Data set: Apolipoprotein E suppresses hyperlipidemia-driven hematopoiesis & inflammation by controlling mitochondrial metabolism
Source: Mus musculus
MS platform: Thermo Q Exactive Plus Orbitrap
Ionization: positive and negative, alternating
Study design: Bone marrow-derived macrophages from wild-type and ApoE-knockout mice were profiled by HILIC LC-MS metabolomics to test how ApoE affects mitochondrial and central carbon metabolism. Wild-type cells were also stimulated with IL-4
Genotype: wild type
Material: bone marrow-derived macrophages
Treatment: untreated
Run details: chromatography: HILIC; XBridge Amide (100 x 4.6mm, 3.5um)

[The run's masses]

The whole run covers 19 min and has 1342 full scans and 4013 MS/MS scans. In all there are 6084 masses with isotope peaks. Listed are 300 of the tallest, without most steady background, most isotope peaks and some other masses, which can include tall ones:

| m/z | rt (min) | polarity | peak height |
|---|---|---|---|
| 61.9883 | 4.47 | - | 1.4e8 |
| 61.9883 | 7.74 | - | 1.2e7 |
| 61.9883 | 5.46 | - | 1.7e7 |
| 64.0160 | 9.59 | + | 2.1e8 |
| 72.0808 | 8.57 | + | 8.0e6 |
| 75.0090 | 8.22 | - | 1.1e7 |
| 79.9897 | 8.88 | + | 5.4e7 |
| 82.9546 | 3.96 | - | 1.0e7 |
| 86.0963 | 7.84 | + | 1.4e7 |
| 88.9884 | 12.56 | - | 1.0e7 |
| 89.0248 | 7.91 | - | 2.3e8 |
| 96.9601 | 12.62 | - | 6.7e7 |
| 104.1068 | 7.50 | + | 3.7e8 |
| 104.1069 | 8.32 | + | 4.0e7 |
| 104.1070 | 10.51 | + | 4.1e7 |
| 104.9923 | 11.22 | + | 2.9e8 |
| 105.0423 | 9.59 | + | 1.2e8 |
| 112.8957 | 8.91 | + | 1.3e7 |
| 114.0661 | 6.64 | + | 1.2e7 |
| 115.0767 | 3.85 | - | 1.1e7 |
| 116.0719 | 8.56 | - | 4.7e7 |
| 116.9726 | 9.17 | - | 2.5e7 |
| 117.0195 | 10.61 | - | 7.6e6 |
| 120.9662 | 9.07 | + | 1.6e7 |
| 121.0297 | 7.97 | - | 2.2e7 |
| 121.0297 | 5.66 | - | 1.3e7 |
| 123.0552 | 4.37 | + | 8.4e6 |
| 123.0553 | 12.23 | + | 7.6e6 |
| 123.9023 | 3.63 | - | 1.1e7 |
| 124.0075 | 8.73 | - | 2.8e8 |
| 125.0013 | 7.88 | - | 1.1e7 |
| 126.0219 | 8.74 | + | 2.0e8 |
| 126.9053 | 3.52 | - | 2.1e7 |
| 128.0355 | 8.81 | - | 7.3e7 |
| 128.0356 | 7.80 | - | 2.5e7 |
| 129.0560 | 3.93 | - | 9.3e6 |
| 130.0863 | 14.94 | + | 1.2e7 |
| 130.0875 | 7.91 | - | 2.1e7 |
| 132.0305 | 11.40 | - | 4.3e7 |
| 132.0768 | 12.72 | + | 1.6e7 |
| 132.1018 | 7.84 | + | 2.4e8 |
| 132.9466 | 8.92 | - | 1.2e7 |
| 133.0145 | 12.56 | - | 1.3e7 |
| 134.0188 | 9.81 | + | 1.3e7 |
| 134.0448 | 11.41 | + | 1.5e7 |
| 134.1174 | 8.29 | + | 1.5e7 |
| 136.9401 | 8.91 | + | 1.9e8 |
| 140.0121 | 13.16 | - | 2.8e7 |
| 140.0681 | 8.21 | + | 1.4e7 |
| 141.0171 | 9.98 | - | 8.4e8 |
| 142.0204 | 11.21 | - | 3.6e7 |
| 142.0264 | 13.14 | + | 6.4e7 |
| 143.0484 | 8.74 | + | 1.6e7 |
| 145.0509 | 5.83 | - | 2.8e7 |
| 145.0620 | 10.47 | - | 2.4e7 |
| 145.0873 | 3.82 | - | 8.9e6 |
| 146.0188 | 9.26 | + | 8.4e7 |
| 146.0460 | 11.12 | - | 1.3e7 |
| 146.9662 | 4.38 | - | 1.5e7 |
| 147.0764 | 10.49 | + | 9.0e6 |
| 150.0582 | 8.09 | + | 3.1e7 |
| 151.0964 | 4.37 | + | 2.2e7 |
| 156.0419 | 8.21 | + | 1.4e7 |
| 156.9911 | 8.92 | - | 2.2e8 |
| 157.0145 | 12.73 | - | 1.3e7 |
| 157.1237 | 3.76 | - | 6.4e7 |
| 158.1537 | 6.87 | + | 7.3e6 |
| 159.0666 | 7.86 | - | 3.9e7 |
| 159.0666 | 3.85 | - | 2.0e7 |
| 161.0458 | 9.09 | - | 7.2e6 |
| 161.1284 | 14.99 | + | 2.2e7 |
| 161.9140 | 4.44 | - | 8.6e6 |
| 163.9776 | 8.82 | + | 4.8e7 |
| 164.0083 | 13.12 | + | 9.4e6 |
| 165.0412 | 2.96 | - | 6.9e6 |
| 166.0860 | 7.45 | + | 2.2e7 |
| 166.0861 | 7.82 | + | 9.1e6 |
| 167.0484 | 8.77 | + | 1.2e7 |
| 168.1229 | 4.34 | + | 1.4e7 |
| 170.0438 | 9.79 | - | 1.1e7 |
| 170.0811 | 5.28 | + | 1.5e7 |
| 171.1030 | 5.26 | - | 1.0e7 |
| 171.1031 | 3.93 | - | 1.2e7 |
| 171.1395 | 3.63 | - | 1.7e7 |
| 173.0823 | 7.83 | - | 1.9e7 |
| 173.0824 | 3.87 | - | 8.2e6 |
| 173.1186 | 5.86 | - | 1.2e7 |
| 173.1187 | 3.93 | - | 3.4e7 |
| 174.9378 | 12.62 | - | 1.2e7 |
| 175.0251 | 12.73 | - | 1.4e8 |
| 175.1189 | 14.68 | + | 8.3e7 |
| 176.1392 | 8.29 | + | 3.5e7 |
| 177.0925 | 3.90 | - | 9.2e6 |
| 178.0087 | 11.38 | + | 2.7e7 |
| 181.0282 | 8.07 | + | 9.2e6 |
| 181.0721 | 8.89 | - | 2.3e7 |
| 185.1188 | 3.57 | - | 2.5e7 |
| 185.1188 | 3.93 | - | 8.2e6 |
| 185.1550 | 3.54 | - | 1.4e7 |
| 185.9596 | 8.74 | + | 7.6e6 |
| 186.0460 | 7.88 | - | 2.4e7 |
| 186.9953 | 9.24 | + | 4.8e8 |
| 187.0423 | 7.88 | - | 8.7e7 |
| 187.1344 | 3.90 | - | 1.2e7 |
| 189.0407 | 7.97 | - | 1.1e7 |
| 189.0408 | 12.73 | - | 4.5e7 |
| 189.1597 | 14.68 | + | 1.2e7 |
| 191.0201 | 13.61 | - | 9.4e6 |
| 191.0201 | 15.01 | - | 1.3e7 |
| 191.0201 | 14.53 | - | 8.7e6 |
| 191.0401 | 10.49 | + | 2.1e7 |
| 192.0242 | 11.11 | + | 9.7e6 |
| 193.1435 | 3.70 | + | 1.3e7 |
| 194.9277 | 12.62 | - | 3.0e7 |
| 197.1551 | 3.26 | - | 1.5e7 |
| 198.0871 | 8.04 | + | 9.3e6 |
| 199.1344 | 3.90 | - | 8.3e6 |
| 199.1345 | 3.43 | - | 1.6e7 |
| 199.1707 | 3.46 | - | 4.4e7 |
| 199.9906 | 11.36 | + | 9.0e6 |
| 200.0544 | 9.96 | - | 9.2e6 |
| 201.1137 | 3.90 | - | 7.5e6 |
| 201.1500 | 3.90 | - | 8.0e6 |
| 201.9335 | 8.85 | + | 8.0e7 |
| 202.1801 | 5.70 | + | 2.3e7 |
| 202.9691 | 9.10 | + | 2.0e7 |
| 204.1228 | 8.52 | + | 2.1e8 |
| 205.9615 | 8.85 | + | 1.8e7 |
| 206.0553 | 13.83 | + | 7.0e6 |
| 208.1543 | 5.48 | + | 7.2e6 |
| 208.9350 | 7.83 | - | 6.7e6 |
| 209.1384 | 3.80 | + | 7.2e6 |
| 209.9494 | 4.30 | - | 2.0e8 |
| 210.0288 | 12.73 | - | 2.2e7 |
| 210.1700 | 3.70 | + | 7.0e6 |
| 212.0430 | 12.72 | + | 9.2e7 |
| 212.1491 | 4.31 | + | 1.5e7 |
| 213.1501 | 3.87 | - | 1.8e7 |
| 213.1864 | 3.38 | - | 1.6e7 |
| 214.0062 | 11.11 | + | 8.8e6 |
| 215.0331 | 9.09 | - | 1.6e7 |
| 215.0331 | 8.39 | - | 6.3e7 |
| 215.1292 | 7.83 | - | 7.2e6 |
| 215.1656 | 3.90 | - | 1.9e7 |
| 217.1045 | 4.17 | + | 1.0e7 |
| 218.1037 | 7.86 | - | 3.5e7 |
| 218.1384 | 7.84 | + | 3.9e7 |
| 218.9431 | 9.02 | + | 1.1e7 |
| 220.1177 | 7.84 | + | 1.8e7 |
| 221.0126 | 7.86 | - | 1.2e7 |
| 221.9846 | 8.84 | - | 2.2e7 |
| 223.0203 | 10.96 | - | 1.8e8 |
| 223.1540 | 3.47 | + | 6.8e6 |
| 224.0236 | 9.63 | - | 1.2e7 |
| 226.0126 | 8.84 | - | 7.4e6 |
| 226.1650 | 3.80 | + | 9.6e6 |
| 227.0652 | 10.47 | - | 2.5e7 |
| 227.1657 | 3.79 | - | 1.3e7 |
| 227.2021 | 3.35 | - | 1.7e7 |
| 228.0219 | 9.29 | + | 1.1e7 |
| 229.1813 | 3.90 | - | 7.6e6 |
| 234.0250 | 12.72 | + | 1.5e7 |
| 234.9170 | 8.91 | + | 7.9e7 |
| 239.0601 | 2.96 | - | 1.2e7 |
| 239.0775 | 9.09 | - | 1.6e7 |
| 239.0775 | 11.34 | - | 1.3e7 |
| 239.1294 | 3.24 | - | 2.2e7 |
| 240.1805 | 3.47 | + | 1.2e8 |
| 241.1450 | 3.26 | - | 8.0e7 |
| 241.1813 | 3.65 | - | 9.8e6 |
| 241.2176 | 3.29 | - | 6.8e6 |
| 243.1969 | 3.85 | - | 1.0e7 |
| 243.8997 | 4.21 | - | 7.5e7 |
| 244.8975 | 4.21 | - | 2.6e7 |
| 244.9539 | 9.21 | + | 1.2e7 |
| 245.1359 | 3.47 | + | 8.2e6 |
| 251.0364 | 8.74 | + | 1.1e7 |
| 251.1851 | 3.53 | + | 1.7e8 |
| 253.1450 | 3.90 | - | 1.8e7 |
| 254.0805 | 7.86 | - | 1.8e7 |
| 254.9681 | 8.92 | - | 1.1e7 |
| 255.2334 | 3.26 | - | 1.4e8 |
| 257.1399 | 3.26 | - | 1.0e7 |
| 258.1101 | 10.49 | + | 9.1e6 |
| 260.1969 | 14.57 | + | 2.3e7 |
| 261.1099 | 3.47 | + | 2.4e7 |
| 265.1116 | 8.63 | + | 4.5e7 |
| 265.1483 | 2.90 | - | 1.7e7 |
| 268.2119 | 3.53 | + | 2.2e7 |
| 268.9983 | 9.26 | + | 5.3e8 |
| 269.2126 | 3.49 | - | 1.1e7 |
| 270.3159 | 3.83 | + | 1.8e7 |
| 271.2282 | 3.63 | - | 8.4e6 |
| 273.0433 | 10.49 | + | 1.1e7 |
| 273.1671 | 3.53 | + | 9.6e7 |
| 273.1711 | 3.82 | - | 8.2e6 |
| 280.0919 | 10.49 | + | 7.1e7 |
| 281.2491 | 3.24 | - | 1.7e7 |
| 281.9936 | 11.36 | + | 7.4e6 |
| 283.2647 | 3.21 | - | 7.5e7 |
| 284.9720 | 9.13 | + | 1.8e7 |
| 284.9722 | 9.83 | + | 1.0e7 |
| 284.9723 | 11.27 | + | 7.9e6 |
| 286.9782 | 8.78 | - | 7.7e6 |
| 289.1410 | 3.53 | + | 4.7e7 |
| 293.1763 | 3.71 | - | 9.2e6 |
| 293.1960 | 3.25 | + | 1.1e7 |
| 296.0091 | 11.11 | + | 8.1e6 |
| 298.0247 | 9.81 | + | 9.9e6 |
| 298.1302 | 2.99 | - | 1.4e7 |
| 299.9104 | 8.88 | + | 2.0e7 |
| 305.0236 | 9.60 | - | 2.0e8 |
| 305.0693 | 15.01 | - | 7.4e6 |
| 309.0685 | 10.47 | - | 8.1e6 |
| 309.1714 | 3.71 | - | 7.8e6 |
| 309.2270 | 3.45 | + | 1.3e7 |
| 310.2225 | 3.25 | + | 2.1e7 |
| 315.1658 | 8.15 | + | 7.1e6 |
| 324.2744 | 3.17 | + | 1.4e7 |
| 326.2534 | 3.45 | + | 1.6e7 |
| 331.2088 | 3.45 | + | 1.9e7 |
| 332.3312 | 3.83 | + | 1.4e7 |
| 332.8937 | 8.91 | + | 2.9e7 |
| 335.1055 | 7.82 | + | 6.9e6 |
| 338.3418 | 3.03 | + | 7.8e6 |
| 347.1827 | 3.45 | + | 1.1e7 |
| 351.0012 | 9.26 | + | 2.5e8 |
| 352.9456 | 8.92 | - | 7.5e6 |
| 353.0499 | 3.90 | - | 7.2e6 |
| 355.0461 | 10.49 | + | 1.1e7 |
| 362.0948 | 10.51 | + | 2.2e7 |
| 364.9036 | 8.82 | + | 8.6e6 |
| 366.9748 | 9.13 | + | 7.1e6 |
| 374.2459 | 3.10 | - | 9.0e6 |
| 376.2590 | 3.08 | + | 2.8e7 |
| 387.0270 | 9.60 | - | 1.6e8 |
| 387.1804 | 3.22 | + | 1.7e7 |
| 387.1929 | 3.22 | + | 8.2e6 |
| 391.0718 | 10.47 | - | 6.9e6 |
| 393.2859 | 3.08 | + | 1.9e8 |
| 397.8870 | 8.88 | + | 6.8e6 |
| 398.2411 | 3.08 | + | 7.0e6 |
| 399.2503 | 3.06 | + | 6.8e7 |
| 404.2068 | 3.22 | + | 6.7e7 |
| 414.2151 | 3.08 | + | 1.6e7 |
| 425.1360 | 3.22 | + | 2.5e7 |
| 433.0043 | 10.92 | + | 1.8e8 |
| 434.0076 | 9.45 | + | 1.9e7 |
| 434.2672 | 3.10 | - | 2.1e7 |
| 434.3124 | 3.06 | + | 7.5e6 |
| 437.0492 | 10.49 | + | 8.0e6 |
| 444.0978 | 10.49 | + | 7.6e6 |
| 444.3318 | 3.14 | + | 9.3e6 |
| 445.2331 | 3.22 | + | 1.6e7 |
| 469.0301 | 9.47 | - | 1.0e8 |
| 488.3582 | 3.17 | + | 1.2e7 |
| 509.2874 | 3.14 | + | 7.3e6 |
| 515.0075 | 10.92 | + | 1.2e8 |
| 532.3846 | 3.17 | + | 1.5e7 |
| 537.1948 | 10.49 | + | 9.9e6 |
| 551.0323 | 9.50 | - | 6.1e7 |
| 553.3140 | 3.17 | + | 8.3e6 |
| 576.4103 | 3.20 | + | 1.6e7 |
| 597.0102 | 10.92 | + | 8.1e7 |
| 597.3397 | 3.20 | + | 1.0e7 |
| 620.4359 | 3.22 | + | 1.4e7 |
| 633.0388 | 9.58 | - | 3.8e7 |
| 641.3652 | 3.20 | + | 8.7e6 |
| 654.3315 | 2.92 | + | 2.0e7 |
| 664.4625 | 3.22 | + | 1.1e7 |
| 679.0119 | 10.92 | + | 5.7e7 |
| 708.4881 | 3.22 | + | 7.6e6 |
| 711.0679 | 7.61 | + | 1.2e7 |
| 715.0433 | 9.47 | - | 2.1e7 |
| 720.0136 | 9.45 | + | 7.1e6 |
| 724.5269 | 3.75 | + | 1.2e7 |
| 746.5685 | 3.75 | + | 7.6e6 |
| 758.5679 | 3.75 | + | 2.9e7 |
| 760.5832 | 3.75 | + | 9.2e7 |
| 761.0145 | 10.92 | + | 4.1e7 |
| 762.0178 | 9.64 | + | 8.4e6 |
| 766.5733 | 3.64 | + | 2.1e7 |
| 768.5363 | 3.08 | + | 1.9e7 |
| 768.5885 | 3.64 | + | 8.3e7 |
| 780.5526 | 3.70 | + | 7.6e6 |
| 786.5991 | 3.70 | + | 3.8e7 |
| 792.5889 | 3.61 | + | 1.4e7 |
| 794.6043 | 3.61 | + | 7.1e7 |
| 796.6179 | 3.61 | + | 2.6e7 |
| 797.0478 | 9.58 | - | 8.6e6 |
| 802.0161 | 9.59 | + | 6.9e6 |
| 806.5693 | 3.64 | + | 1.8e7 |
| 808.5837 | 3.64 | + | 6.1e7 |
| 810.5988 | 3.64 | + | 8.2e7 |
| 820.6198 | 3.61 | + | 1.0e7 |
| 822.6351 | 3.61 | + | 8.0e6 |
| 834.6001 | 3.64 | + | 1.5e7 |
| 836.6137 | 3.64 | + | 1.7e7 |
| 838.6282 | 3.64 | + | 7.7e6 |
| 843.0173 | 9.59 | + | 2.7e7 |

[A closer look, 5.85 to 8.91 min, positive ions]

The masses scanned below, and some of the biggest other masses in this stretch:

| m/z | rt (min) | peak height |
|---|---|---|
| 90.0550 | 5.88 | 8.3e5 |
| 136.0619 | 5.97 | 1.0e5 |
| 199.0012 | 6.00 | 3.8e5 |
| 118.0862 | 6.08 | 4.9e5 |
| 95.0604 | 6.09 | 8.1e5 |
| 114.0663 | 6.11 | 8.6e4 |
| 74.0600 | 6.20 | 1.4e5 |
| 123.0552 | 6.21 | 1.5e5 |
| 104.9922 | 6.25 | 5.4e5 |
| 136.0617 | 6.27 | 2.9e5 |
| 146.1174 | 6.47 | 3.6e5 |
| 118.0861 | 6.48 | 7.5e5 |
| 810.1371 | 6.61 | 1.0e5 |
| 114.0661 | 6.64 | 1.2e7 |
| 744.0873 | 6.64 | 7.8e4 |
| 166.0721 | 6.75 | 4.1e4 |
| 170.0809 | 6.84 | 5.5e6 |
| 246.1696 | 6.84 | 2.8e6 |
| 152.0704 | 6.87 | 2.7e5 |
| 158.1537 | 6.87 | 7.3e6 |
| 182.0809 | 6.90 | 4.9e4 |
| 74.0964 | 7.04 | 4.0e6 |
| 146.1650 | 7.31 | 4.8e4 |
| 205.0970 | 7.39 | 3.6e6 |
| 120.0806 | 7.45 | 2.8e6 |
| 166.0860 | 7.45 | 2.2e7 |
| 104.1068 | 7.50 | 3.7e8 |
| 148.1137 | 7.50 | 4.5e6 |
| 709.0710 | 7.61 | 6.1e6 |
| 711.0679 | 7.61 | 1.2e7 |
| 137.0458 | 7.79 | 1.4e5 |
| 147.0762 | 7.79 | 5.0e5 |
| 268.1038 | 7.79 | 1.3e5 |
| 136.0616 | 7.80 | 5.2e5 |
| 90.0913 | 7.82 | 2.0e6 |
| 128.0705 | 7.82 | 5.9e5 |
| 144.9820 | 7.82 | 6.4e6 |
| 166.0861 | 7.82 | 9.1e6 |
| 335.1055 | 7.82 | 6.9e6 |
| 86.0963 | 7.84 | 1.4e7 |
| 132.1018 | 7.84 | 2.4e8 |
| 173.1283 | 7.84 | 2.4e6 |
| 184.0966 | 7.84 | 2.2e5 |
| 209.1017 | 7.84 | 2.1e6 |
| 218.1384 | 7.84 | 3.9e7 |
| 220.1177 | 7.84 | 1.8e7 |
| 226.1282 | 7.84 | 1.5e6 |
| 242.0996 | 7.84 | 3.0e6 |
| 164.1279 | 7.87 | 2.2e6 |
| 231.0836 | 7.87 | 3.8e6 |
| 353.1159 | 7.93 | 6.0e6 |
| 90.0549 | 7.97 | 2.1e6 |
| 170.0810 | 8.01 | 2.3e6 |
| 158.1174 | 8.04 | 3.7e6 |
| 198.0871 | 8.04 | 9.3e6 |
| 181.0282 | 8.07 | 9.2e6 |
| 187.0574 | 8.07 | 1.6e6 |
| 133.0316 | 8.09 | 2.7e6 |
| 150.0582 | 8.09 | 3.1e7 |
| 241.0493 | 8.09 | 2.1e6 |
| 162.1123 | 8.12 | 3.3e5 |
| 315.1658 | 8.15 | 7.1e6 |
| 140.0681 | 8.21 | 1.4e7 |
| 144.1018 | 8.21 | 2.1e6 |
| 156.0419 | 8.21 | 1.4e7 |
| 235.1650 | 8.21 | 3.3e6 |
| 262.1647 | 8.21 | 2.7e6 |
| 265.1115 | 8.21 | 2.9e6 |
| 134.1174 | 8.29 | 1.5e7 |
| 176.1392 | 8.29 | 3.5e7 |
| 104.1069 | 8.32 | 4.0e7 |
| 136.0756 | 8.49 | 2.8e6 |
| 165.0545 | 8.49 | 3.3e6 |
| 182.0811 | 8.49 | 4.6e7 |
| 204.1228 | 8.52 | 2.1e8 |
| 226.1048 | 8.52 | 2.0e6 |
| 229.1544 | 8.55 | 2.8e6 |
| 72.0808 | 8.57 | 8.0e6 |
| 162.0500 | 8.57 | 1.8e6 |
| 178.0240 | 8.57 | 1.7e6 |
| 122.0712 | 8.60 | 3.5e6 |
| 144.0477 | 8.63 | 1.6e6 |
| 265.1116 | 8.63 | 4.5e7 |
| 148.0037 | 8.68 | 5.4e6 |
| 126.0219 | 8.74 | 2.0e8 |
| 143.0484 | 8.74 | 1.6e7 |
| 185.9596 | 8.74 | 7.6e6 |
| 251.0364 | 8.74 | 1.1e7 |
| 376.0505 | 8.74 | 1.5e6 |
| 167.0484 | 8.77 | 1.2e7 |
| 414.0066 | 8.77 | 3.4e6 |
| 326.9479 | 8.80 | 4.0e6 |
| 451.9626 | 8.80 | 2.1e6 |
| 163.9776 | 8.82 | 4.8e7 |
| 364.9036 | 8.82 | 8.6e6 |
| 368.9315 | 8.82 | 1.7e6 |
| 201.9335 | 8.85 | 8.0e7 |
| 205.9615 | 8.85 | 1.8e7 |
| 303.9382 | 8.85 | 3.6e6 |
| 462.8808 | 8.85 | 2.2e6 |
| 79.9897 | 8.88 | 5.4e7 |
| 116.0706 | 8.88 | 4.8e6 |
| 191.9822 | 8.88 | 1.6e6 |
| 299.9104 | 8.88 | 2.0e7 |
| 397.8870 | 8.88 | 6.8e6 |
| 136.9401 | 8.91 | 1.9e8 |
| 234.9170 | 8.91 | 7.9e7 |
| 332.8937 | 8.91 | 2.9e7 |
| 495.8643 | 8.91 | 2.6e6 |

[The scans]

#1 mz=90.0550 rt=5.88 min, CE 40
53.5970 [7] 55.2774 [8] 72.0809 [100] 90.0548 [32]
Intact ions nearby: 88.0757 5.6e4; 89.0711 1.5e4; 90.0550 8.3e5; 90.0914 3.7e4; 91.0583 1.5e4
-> Ion formula C3H8NO2+; adduct and structure open. This scan alone may not settle the call. Some main peaks are unassigned, so the spectrum may be mixed.

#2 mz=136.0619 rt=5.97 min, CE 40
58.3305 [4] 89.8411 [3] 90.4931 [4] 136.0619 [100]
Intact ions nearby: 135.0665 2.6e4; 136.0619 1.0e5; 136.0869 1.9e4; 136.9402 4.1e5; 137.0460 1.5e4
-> Ion formula C5H6N5+; adduct and structure open. This scan alone may not settle the call.

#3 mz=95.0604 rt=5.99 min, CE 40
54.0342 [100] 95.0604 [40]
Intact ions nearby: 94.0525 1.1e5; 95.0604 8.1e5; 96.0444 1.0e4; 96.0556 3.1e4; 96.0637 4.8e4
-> Ion formula C5H7N2+; adduct and structure open. This scan alone may not settle the call.

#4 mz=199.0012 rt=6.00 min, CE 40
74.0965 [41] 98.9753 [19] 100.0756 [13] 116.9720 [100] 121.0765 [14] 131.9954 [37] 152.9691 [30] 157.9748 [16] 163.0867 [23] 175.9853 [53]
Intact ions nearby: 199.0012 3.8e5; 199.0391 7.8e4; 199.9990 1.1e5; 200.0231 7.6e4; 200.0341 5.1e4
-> Reads as inorganic or metal-containing ion.

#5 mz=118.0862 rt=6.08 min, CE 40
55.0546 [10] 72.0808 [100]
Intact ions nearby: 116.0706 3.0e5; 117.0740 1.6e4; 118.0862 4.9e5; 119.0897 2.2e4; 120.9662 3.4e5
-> Precursor loses CH2O2 to 72.0808. Ion formula C5H12NO2+; adduct and structure open.

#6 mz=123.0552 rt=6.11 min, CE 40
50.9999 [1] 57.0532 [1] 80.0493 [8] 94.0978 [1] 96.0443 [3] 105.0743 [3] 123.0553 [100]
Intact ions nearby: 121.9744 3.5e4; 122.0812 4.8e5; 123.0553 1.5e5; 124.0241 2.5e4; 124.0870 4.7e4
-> Precursor loses HCN to 96.0443, HNCO to 80.0493. Ion C6H7N2O+, likely [M+H]+ of C6H6N2O; structure open. This scan alone may not settle the call.

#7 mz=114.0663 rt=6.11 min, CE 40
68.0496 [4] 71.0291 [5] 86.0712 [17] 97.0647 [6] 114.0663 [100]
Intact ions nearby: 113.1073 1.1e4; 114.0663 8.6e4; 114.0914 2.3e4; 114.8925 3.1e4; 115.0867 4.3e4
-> Precursor loses CO to 86.0712. Ion C4H8N3O+, likely [M+H]+ of C4H7N3O; structure open.
Possible structures for C4H7N3O [M+H]+ (probability):
  Creatinine, CN1CC(=O)NC1=N (34%)
  3-methyl-2H-1,3,5-oxadiazin-4-imine, CN1COC=NC1=N (4%)
  none of these (62%)

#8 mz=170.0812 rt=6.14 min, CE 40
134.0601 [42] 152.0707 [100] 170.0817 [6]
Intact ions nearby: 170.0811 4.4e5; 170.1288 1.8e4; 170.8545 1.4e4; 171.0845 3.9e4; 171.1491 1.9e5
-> Precursor loses H2O to 152.0707, 2 H2O to 134.0601. Likely pyridoxine, Cc1ncc(CO)c(CO)c1O or a close isomer (C8H11NO3, [M+H]+).
Possible structures for C8H11NO3 [M+H]+ (probability):
  pyridoxine, Cc1ncc(CO)c(CO)c1O (46%)
  none of these (54%)

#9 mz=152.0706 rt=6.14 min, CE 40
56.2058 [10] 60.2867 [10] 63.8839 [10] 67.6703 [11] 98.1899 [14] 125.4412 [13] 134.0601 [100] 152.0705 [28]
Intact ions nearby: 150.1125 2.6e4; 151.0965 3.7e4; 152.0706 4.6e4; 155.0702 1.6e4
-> Comes out with scan 8, and the two masses fit one molecule, C8H11NO3, as [M+H]+ there and [M+H-H2O]+ here. The ion is then C8H10NO2+.
Possible structures for C8H9NO2 [M+H]+ (probability):
  2-Amino-3-methylbenzoic acid, Cc1cccc(C(=O)O)c1N (13%)
  N-Methylanthranilic Acid, CNc1ccccc1C(=O)O (4%)
  none of these (83%)

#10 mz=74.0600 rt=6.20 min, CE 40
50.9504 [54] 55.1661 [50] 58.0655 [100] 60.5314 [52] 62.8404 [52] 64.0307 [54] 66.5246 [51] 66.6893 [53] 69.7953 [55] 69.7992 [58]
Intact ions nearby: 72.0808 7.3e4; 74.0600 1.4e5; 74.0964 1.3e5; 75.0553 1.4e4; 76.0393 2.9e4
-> Ion formula C3H8NO+; adduct and structure open. Some main peaks are unassigned, so the spectrum may be mixed.

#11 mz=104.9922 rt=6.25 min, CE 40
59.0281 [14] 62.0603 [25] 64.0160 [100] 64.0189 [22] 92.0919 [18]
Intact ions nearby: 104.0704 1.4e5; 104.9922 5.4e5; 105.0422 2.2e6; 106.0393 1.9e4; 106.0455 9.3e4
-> No confident formula. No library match. The spectrum may be mixed.

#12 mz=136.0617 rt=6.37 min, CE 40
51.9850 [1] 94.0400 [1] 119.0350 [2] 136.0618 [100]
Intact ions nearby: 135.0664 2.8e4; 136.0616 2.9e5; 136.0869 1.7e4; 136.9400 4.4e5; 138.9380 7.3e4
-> Ion formula C5H6N5+; adduct and structure open.

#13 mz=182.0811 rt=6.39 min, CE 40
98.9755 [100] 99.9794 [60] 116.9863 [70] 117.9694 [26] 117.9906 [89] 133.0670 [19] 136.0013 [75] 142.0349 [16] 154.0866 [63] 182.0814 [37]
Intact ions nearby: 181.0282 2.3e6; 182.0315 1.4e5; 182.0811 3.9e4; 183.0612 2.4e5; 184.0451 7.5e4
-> Precursor loses CO to 154.0866. Best ion formula, uncertain: C9H12NO3+. This scan alone may not settle the call. Some main peaks are unassigned, so the spectrum may be mixed. The spectrum may be mixed.

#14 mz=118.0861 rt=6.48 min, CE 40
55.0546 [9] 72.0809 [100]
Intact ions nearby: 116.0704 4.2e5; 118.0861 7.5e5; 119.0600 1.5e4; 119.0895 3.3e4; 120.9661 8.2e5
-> Precursor loses CH2O2 to 72.0809. Ion formula C5H12NO2+; adduct and structure open.

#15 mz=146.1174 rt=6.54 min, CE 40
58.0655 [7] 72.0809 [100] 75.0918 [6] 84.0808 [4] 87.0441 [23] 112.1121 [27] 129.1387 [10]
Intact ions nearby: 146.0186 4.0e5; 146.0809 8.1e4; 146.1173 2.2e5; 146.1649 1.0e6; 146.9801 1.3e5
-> Ion formula C7H16NO2+; adduct and structure open.

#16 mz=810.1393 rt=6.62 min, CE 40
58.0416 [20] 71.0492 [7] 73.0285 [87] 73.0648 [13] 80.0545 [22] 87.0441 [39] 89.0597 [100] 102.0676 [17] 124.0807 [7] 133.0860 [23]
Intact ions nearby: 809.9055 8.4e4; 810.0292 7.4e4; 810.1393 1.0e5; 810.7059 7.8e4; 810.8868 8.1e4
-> Fragments with one fitting formula: 89.0597 C4H9O2+, 87.0441 C4H7O2+, 73.0285 C3H5O2+. Often a marker: 89.0597 (polyethylene glycol unit); isomers are possible. No confident formula. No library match. The spectrum may be mixed.

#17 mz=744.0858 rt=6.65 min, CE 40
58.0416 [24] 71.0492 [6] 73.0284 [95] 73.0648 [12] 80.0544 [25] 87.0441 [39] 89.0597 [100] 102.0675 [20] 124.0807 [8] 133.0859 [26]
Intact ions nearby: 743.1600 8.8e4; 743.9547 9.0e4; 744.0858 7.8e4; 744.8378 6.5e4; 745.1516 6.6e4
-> Fragments with one fitting formula: 89.0597 C4H9O2+, 87.0441 C4H7O2+, 73.0284 C3H5O2+. Often a marker: 89.0597 (polyethylene glycol unit); isomers are possible. Candidate ion formulas, none certain: C35H22NO18+ 0.25; C28H26NO23+ 0.19. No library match. The spectrum may be mixed.

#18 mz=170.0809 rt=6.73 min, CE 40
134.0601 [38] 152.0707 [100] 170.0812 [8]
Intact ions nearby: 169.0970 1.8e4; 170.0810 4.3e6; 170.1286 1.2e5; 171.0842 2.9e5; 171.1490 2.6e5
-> Precursor loses H2O to 152.0707, 2 H2O to 134.0601. Likely pyridoxine, Cc1ncc(CO)c(CO)c1O or a close isomer (C8H11NO3, [M+H]+).
Possible structures for C8H11NO3 [M+H]+ (probability):
  pyridoxine, Cc1ncc(CO)c(CO)c1O (46%)
  none of these (54%)

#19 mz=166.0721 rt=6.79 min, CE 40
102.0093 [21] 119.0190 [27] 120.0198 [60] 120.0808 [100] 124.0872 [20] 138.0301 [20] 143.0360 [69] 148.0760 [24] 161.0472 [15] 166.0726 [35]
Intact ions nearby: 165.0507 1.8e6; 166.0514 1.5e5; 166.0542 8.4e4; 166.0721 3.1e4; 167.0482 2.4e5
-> Fragments with one fitting formula: 120.0808 C8H10N+. Often a marker: 120.0808 (phenylalanine immonium); isomers are possible. No confident formula. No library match. The spectrum may be mixed.

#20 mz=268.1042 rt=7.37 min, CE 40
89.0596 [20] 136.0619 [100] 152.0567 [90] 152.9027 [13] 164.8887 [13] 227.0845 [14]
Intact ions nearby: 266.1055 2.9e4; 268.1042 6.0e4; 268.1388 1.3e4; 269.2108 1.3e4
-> Precursor loses C5H8O4 to 136.0619. Likely Adenosine, Nc1ncnc2c1ncn2C1OC(CO)C(O)C1O or a close isomer (C10H13N5O4, [M+H]+).
Possible structures for C10H13N5O4 [M+H]+ (probability):
  Adenosine, Nc1ncnc2c1ncn2C1OC(CO)C(O)C1O (40%)
  none of these (60%)

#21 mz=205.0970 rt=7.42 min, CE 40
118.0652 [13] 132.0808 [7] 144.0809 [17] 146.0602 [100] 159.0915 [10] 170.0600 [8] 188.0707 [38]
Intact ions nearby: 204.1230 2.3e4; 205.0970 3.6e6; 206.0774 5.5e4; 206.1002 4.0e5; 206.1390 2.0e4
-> Neutral formula C11H12N2O2 ([M+H]+); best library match Tryptophan, SMILES NC(Cc1c[nH]c2ccccc12)C(=O)O.

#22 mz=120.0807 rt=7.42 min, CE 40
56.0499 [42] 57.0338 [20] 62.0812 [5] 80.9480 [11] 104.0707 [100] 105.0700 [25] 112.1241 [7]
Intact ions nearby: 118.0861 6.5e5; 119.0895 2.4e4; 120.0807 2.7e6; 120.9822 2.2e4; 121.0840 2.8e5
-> Ion formula C8H10N+; adduct and structure open. May be an in-source fragment. Some main peaks are unassigned, so the spectrum may be mixed.

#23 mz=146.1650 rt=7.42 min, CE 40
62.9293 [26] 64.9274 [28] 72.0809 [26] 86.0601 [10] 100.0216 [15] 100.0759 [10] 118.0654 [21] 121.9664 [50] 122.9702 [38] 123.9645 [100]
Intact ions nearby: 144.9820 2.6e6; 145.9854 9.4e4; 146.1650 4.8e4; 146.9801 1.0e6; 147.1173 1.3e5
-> Ion formula C7H20N3+; adduct and structure open. Some main peaks are unassigned, so the spectrum may be mixed. The spectrum may be mixed.

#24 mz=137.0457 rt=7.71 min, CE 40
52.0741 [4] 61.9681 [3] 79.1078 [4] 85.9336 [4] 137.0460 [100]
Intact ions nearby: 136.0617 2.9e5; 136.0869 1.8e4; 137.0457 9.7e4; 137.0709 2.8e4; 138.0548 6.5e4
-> Best ion formula, uncertain: C5H5N4O+.

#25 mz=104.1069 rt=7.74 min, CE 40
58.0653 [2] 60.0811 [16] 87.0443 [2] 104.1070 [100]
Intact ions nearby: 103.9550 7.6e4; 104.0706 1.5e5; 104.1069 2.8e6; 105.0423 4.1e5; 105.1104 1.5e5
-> Precursor loses C2H6O to 58.0653. Tentatively Choline, C[N+](C)(C)CCO (C5H14NO, [M]+).
Possible structures for C5H14NO [M]+ (probability):
  Choline, C[N+](C)(C)CCO (62%)
  none of these (38%)

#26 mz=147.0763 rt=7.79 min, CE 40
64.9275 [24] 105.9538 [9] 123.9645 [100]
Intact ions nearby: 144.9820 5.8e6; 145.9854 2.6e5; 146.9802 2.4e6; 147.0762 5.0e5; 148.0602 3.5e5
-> Ion formula C5H11N2O3+; adduct and structure open. Some main peaks are unassigned, so the spectrum may be mixed. The spectrum may be mixed.

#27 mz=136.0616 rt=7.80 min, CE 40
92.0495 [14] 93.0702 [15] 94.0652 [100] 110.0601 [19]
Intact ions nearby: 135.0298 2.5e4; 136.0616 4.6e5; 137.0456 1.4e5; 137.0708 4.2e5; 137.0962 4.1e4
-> Best ion formula, uncertain: C5H6N5+. This scan alone may not settle the call. Some main peaks are unassigned, so the spectrum may be mixed.

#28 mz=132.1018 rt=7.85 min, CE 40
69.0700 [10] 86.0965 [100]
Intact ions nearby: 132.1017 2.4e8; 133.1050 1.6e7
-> Precursor loses CH2O2 to 86.0965. [M+H]+ of C6H13NO2; a weak lead is Isoleucine, CCC(C)C(N)C(=O)O or something close to it.
Possible structures for C6H13NO2 [M+H]+ (probability):
  Isoleucine, CCC(C)C(N)C(=O)O (32%)
  Leucine, CC(C)CC(N)C(=O)O (9%)
  Norleucine, CCCCC(N)C(=O)O (3%)
  none of these (56%)

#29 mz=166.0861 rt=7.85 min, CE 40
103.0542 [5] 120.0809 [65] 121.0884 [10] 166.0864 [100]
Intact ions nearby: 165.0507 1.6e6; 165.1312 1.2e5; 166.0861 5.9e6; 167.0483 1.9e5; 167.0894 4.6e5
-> Ion formula C9H12NO2+; adduct and structure open.

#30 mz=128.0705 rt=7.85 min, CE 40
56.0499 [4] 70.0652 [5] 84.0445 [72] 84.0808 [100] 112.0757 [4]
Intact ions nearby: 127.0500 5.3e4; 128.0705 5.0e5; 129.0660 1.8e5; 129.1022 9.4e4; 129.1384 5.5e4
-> Precursor loses CO2 to 84.0808. Best ion formula, uncertain: C6H10NO2+.

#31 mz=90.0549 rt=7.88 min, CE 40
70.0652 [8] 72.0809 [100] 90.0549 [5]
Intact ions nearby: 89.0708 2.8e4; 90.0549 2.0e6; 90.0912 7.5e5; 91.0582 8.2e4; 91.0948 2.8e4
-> Ion formula C3H8NO2+; adduct and structure open. Some main peaks are unassigned, so the spectrum may be mixed.

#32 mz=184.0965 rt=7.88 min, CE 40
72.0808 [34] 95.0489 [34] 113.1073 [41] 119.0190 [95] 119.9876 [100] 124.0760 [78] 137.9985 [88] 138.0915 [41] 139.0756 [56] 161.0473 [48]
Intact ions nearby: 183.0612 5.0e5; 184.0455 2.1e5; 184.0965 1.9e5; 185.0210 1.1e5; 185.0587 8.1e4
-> Precursor loses CH3NO to 139.0756, CH2O2 to 138.0915, C2H4O2 to 124.0760. Best ion formula, uncertain: C9H14NO3+. Some main peaks are unassigned, so the spectrum may be mixed. The spectrum may be mixed.

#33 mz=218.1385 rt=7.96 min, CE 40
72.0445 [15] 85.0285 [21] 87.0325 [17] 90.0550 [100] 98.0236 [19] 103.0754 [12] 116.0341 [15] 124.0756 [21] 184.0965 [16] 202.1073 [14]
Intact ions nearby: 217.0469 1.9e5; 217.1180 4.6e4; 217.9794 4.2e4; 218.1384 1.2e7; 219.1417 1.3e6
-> Ion formula C10H20NO4+; adduct and structure open.

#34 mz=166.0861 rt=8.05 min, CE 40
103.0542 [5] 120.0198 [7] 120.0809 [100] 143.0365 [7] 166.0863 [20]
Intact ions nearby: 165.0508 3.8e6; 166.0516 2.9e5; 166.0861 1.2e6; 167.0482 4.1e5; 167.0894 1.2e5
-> Precursor loses CH2O2 to 120.0809. Likely Phenylalanine, NC(Cc1ccccc1)C(=O)O (C9H11NO2, [M+H]+). Likely class: Carboxylic acids and derivatives.
Possible structures for C9H11NO2 [M+H]+ (probability):
  Phenylalanine, NC(Cc1ccccc1)C(=O)O (77%)
  none of these (23%)

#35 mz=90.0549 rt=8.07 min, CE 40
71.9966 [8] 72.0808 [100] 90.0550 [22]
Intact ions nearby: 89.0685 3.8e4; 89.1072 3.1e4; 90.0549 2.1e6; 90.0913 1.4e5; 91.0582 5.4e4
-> Ion formula C3H8NO2+; adduct and structure open. This scan alone may not settle the call. Some main peaks are unassigned, so the spectrum may be mixed.

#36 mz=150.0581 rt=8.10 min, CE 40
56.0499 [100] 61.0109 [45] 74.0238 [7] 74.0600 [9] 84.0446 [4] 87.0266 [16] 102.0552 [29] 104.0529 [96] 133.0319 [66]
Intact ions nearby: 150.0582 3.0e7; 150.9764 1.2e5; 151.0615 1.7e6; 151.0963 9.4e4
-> Putatively Methionine (C5H11NO2S, [M+H]+): CSCCC(N)C(=O)O

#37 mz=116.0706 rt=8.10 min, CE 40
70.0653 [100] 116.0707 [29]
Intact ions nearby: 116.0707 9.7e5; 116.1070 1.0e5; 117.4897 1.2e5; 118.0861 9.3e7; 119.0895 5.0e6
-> Precursor loses CH2O2 to 70.0653. Likely Proline, O=C(O)C1CCCN1 or a close isomer (C5H9NO2, [M+H]+).
Possible structures for C5H9NO2 [M+H]+ (probability):
  Proline, O=C(O)C1CCCN1 (49%)
  none of these (51%)

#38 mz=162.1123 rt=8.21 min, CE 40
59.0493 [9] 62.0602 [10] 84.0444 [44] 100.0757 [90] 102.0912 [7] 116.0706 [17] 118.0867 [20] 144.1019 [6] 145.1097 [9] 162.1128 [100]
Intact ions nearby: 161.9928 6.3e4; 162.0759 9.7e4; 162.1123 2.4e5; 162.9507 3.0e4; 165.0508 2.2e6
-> Ion formula C7H16NO3+; adduct and structure open.

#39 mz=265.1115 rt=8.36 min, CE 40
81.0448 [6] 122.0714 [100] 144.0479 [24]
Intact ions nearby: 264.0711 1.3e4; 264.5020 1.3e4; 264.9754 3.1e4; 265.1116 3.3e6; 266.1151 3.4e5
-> Ion formula C12H17N4OS+; adduct and structure open.

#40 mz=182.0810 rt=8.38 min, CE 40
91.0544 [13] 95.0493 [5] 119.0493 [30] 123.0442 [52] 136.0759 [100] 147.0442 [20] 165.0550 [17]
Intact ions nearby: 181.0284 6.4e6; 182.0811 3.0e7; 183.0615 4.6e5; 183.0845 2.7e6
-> [M+H]+ of Tyrosine (C9H11NO3); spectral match. NC(Cc1ccc(O)cc1)C(=O)O

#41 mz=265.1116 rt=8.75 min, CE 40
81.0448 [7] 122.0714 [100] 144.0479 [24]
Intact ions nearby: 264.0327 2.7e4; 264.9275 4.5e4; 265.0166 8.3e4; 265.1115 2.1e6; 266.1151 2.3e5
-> Ion formula C12H17N4OS+; adduct and structure open.

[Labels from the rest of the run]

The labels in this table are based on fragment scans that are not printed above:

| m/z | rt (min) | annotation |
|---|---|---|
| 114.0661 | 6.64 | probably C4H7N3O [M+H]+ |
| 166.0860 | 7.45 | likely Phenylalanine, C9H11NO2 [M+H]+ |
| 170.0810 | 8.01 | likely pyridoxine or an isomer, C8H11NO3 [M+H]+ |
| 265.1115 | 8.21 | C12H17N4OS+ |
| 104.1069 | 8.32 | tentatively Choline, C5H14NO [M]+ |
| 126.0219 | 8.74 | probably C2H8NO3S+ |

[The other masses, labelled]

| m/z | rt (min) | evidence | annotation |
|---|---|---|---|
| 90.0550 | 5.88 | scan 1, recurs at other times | probably C3H8NO2+ (the spectrum may be mixed) (perhaps background, or a peak's tail) |
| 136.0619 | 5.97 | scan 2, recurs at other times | probably C5H6N5+ (perhaps background, or a peak's tail) |
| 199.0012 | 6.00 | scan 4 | probably an inorganic or metal-containing ion |
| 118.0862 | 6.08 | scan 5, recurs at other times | C5H12NO2+ (perhaps background, or a peak's tail) |
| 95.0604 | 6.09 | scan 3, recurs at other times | probably C5H7N2+ (perhaps background, or a peak's tail) |
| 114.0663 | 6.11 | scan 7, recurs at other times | probably C4H7N3O [M+H]+ (perhaps background, or a peak's tail) |
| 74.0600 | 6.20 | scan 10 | probably C3H8NO+ (the spectrum may be mixed) |
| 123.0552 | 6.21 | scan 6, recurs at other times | probably C6H6N2O [M+H]+ (perhaps background, or a peak's tail) |
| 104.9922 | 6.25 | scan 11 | not assigned |
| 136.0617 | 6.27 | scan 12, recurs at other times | C5H6N5+ (perhaps background, or a peak's tail) |
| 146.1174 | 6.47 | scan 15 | C7H16NO2+ |
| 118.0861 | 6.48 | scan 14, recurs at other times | C5H12NO2+ (perhaps background, or a peak's tail) |
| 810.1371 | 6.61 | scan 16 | not assigned |
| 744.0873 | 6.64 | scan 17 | not assigned |
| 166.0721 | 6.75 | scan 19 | not assigned |
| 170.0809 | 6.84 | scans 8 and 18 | likely pyridoxine or an isomer, C8H11NO3 [M+H]+ |
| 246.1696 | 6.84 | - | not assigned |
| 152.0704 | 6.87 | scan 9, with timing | probably [M+H-H2O]+ of the molecule that gives 170.0809 (likely pyridoxine or an isomer) |
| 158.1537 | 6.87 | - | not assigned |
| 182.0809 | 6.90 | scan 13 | tentatively C9H12NO3+ (the spectrum may be mixed) |
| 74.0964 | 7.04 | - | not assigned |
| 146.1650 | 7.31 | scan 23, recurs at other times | probably C7H20N3+ (the spectrum may be mixed) (perhaps background, or a peak's tail) |
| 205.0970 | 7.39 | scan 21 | putatively Tryptophan, C11H12N2O2 [M+H]+ |
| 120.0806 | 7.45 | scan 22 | probably C8H10N+ (the spectrum may be mixed) |
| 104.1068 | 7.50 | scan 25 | tentatively Choline, C5H14NO [M]+ |
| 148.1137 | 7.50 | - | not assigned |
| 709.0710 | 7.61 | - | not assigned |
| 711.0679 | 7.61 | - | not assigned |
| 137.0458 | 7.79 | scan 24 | tentatively C5H5N4O+ |
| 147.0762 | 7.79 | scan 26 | probably C5H11N2O3+ (the spectrum may be mixed) |
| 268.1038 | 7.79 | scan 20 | likely Adenosine or an isomer, C10H13N5O4 [M+H]+ |
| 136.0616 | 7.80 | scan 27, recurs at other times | tentatively C5H6N5+ (the spectrum may be mixed) (perhaps background, or a peak's tail) |
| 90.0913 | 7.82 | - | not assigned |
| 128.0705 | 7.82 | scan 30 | tentatively C6H10NO2+ |
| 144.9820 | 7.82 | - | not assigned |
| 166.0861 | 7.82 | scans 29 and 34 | likely Phenylalanine, C9H11NO2 [M+H]+ |
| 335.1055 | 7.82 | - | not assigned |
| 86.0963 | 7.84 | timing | probably an in-source fragment of the molecule that gives 132.1018 (tentatively Isoleucine or an isomer) |
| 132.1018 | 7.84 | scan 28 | tentatively Isoleucine or an isomer, C6H13NO2 [M+H]+ |
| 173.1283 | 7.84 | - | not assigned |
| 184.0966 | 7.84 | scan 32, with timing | C9H14NO3+, probably an in-source fragment of the molecule that gives 218.1384 (C10H20NO4+) |
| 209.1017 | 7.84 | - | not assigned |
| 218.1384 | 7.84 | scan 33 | C10H20NO4+ |
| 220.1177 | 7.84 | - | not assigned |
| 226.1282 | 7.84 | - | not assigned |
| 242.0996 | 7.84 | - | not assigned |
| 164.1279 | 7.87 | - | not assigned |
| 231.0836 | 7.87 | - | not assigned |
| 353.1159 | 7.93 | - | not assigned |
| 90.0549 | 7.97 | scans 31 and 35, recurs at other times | probably C3H8NO2+ (the spectrum may be mixed) (perhaps background, or a peak's tail) |
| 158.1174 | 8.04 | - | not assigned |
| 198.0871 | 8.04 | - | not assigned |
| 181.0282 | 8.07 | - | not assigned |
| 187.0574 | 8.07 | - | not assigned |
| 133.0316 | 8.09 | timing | probably [M+H-NH3]+ of the molecule that gives 150.0582 (putatively Methionine) |
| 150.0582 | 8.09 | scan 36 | putatively Methionine, C5H11NO2S [M+H]+ |
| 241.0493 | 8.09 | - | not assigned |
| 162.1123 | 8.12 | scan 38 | C7H16NO3+ |
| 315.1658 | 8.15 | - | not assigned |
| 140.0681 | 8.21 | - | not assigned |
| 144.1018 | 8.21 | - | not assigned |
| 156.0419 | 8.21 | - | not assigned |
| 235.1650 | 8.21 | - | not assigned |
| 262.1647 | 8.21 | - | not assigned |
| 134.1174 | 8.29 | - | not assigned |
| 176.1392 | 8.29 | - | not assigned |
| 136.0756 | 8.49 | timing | probably an in-source fragment of the molecule that gives 182.0811 (putatively Tyrosine) |
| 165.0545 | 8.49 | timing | probably [M+H-NH3]+ of the molecule that gives 182.0811 (putatively Tyrosine) |
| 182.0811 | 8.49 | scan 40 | putatively Tyrosine, C9H11NO3 [M+H]+ |
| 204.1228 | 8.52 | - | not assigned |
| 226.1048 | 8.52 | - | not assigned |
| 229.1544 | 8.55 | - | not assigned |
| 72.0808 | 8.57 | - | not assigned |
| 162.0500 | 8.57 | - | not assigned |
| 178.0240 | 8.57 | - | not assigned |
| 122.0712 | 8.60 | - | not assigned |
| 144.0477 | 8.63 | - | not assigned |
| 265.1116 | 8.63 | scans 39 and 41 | C12H17N4OS+ |
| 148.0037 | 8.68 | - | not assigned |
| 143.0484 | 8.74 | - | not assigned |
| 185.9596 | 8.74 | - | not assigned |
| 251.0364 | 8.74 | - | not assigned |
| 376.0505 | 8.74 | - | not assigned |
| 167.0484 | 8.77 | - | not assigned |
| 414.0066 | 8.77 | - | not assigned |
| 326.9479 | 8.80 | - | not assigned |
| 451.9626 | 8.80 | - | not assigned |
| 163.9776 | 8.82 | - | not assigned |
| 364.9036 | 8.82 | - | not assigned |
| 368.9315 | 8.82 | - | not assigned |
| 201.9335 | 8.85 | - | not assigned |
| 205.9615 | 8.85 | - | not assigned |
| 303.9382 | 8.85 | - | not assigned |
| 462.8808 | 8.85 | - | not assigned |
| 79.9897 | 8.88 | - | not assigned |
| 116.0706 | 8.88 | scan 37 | likely Proline or an isomer, C5H9NO2 [M+H]+ |
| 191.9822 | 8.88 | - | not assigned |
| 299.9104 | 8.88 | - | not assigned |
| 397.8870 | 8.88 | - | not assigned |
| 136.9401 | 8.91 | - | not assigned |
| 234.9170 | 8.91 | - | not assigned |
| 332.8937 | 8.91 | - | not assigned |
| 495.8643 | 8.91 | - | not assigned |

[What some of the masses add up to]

- At 6.84 min, 2 masses probably come from one molecule, likely pyridoxine or an isomer (C8H11NO3): 170.0809 [M+H]+ and 152.0704 [M+H-H2O]+.
- At 7.84 min, 2 masses probably come from one molecule, tentatively Isoleucine or an isomer (C6H13NO2): 132.1018 [M+H]+ and 86.0963 fragment.
- At 8.09 min, 2 masses probably come from one molecule, putatively Methionine (C5H11NO2S): 150.0582 [M+H]+ and 133.0316 [M+H-NH3]+.
- At 8.49 min, 3 masses probably come from one molecule, putatively Tyrosine (C9H11NO3): 182.0811 [M+H]+, 165.0545 [M+H-NH3]+ and 136.0756 fragment.